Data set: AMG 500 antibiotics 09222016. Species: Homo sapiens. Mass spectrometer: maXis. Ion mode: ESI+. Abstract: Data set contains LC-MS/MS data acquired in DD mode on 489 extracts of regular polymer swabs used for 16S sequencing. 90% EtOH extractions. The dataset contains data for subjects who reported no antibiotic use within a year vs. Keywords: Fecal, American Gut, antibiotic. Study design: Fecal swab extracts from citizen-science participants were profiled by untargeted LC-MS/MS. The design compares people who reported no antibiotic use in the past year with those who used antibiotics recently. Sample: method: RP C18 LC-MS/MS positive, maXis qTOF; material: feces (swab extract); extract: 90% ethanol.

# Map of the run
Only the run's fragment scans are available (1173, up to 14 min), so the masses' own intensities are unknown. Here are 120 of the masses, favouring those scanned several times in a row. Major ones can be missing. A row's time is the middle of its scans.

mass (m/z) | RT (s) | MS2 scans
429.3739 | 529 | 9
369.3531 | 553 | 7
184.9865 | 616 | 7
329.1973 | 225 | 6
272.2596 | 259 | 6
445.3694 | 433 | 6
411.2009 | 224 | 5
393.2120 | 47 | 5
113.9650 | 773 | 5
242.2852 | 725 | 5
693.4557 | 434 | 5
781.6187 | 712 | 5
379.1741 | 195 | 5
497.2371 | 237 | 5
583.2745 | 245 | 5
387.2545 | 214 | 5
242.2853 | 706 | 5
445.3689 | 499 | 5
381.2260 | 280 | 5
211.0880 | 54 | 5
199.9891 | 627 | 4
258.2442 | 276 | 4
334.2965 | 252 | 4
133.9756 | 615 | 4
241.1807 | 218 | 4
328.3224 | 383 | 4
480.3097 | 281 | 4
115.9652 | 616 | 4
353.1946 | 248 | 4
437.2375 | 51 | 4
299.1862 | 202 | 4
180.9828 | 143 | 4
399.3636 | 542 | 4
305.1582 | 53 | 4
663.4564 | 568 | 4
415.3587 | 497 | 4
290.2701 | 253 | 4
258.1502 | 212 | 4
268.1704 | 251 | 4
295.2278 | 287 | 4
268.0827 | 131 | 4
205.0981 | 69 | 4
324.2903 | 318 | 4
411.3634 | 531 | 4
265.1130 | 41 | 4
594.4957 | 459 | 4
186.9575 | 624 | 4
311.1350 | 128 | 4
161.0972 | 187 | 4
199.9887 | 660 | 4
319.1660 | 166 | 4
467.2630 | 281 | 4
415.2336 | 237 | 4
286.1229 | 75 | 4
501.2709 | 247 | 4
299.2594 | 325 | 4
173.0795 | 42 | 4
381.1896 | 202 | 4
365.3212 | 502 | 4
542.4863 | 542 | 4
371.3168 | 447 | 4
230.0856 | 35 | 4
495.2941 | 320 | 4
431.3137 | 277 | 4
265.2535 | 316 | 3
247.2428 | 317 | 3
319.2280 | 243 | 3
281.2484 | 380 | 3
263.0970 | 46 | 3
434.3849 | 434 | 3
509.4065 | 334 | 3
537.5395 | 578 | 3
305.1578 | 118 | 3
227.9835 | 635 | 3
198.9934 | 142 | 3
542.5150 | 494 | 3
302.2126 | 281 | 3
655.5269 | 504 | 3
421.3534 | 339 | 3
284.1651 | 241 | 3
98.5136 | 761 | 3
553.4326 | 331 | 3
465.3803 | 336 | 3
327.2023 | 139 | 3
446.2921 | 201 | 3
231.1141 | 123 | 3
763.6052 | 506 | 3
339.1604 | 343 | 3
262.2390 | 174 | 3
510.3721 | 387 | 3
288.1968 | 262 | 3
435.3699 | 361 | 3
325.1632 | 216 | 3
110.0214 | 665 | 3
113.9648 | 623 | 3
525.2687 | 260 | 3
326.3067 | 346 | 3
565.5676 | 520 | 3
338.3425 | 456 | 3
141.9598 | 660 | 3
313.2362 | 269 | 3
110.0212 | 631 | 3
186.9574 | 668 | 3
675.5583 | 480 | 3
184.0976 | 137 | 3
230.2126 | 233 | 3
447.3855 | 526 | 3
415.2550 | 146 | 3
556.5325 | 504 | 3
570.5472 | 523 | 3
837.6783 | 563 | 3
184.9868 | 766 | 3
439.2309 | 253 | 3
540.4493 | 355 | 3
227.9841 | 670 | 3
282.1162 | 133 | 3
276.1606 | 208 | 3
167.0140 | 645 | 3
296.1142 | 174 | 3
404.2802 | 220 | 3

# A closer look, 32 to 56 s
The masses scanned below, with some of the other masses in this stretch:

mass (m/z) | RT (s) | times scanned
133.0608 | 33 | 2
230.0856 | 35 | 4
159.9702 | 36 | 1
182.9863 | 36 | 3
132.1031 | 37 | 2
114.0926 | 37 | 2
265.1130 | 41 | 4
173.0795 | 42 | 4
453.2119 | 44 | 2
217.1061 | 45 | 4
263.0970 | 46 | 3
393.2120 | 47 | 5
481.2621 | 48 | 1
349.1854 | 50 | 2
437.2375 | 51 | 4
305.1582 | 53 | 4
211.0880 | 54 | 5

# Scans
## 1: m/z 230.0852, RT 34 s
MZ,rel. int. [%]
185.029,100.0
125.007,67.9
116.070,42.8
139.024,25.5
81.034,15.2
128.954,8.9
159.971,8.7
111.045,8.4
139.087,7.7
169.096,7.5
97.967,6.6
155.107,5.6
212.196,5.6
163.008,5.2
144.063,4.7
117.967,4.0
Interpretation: Tentative composition C10H16NO3S+. This spectrum alone may not be enough to confirm it.
Peak assignments: m/z 185.029 C8H9O3S+ (C2H7N lost) | m/z 155.107 C9H15O2+ (CHNOS lost) | m/z 125.007 C6H5OS+ | m/z 111.045 C6H7O2+ | m/z 81.034 C5H5O+

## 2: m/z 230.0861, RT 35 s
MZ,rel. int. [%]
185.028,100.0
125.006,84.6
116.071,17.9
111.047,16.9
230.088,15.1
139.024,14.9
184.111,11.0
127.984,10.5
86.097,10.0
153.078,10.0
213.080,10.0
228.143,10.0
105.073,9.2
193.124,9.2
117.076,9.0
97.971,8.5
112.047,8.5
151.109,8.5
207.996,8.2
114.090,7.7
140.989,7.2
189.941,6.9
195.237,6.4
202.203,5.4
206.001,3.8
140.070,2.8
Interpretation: Tentative composition C10H16NO3S+. This spectrum alone may not be enough to confirm it.
Structure candidates for C10H15NO3S [M+H]+, most likely first: 0.24 CN(C)Cc1ccc(CSCC(=O)O)o1 | 0.76 not listed
Peak assignments: m/z 230.088 precursor | m/z 185.028 C8H9O3S+ (C2H7N lost) | m/z 125.006 C6H5OS+ | m/z 116.071 C5H10NO2+ | m/z 105.073 C5H13S+ | m/z 86.097 C5H12N+

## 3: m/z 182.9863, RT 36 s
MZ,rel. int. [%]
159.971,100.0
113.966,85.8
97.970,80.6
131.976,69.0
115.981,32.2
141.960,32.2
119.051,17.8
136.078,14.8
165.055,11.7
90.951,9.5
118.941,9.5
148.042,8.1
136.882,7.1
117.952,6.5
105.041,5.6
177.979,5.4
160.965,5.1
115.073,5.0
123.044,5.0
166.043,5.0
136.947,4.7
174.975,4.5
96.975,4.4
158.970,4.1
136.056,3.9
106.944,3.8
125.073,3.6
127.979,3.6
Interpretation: Reads as inorganic or metal-containing ion.

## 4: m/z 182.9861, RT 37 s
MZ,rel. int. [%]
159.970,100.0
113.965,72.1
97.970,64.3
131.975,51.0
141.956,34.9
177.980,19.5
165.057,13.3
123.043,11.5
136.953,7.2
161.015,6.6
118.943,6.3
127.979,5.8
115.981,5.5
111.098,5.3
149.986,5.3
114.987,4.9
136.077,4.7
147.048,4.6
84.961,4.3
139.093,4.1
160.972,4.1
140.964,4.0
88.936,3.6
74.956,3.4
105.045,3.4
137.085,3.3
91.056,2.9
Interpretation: Reads as inorganic or metal-containing ion.

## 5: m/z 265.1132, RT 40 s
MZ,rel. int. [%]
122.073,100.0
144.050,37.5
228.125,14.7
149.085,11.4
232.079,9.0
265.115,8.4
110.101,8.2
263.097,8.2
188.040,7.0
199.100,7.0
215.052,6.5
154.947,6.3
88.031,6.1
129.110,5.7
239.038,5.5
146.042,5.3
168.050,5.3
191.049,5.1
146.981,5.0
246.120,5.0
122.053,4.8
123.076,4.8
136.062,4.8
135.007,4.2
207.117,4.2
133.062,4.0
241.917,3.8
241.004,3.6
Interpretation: Tentative composition C12H17N4OS+. Class: Diazines.
Peak assignments: m/z 265.115 precursor | m/z 149.085 C9H11NO+• | m/z 144.050 C6H10NOS+ | m/z 122.073 C8H10O+•

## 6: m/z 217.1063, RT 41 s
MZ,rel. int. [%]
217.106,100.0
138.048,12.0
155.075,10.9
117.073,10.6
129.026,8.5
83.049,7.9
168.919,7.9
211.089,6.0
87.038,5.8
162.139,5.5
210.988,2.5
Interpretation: Tentative composition C9H14N4NaO+. This scan alone may not settle the call.

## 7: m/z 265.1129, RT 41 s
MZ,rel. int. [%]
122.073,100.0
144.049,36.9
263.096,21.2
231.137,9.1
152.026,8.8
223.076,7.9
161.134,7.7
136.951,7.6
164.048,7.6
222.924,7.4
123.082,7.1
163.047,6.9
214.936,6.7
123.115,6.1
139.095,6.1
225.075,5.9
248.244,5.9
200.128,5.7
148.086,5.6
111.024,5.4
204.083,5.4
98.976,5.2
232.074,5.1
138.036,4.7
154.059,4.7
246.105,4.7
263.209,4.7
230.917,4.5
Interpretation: The ion is C12H17N4OS+. Class: Diazines.
Peak assignments: m/z 144.049 C6H10NOS+ | m/z 123.082 C8H11O+ | m/z 122.073 C6H8N3+

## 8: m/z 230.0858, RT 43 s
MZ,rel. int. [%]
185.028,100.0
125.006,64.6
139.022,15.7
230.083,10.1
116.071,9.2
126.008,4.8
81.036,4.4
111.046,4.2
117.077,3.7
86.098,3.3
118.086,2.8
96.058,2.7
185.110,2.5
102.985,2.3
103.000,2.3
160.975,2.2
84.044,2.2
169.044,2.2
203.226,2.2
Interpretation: Tentative composition C10H16NO3S+.
Peak assignments: m/z 185.028 C8H9O3S+ (C2H7N lost) | m/z 139.022 C7H7OS+ (C3H9NO2 lost) | m/z 125.006 C6H5OS+ | m/z 116.071 C5H10NO2+ | m/z 111.046 C6H7O2+

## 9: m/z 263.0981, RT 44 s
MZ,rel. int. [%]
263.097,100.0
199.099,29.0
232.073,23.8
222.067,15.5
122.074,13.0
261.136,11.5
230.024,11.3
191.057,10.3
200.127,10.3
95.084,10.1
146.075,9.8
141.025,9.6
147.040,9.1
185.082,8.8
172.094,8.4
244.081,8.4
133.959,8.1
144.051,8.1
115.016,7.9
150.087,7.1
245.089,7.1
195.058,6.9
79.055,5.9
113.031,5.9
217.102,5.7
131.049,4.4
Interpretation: Tentative composition C12H15N4OS+. This scan alone may not settle the call.

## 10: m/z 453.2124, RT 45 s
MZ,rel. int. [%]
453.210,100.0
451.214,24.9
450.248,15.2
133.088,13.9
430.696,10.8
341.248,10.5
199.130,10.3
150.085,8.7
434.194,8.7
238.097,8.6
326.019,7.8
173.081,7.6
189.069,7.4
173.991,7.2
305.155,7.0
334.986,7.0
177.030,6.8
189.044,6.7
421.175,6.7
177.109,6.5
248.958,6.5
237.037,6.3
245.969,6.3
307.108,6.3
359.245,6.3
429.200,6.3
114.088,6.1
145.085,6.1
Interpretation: Small ions: 133.088 C6H13O3+.

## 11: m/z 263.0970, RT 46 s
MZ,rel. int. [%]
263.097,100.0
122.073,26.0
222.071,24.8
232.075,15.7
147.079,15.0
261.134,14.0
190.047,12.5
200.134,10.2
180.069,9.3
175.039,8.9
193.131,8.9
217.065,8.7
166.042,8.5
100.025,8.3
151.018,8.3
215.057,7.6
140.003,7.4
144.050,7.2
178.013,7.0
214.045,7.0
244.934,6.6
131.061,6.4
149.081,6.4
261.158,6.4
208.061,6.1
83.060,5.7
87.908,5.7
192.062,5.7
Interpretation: Tentative composition C12H15N4OS+.

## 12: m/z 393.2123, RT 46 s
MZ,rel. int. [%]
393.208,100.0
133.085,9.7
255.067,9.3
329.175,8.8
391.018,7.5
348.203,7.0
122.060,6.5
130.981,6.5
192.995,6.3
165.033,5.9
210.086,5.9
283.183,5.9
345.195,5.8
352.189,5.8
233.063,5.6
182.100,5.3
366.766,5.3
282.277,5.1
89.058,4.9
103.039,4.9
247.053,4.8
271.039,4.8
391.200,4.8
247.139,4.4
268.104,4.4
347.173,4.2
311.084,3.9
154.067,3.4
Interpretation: Small ions: 154.067 C11H8N+, 103.039 C4H7O3+.

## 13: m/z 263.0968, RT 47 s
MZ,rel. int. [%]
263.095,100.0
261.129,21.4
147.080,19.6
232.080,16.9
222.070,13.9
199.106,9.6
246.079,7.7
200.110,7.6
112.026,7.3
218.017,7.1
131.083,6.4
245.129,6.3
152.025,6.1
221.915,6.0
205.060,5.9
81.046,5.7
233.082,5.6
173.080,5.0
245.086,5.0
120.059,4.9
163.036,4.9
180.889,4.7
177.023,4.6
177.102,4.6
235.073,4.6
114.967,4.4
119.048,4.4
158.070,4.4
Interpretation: Losses from the precursor: H2O to 245.086. Small ions: 81.046 C4H5N2+.

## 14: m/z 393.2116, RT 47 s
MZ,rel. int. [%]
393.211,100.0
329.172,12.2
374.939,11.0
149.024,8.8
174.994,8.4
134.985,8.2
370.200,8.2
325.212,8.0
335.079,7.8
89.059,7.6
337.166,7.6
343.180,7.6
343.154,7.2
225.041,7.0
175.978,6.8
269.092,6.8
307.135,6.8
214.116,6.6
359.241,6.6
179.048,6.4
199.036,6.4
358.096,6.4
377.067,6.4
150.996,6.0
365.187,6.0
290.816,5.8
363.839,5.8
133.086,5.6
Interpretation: Tentative composition C16H34NaO9+. This ion alone may not settle the call.

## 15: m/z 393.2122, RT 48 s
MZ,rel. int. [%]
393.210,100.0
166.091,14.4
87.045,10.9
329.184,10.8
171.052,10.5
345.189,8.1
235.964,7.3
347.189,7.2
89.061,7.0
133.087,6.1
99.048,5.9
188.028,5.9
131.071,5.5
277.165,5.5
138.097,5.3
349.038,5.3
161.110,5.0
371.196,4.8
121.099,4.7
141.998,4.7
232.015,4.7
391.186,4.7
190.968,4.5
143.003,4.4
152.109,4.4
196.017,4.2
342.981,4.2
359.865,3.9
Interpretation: Small ions: 133.087 C6H13O3+, 131.071 C6H11O3+, 87.045 C4H7O2+.

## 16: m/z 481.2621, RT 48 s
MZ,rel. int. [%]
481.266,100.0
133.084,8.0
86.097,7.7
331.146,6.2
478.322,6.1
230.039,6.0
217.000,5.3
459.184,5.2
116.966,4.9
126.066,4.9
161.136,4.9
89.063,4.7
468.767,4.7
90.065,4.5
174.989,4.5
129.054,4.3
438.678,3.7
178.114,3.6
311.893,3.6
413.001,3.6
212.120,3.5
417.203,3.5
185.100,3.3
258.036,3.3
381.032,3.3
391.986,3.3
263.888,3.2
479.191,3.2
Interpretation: Small ions: 86.097 C5H12N+.

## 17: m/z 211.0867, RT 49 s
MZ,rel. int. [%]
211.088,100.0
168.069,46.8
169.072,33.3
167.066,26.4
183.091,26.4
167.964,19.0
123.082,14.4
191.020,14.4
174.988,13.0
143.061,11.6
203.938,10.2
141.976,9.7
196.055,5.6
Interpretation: Ion C13H11N2O+, likely [M+H]+ of C13H10N2O; structure open.

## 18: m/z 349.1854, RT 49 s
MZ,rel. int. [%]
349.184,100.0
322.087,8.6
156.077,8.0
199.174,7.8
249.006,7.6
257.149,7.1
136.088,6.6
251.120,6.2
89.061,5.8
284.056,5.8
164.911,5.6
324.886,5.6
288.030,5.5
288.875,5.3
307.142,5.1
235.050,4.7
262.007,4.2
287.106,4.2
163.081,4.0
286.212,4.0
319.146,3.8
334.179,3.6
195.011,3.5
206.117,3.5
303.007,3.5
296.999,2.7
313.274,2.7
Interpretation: Tentative composition C14H30NaO8+. This ion alone may not settle the call.

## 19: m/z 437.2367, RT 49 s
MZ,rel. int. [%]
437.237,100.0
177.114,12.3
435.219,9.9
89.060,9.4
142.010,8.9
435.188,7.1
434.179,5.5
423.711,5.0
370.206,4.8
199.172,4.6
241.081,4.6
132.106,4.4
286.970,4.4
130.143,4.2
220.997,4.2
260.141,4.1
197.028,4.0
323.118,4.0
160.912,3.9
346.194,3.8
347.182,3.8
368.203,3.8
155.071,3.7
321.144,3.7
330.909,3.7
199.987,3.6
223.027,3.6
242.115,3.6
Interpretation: Tentative composition C18H38NaO10+. This scan alone may not settle the call.

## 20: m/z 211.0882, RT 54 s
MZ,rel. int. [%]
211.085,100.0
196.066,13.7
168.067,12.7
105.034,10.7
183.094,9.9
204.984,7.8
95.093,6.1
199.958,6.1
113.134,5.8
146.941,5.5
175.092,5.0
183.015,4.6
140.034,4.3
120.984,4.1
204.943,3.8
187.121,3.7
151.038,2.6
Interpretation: Losses from the precursor: CO to 183.094.

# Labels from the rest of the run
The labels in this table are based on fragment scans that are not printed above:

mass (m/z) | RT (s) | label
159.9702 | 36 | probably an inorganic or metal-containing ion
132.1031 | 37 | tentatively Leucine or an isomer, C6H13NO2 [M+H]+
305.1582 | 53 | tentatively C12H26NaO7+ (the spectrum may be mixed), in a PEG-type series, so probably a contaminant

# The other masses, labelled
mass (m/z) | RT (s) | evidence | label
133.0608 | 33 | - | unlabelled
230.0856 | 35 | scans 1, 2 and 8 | tentatively C10H16NO3S+
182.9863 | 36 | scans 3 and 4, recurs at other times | probably an inorganic or metal-containing ion (perhaps background, or a peak's tail)
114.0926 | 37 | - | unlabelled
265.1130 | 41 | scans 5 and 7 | tentatively C12H17N4OS+
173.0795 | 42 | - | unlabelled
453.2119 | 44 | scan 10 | unlabelled
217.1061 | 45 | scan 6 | tentatively C9H14N4NaO+
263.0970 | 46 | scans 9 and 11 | tentatively C12H15N4OS+
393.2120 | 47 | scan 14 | tentatively C16H34NaO9+, in a PEG-type series, so probably a contaminant
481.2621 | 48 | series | probably a PEG-type polymer or detergent, in a series with steps of C2H4O
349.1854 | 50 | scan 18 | tentatively C14H30NaO8+, in a PEG-type series, so probably a contaminant
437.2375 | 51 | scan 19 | tentatively C18H38NaO10+, in a PEG-type series, so probably a contaminant
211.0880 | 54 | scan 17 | probably C13H10N2O [M+H]+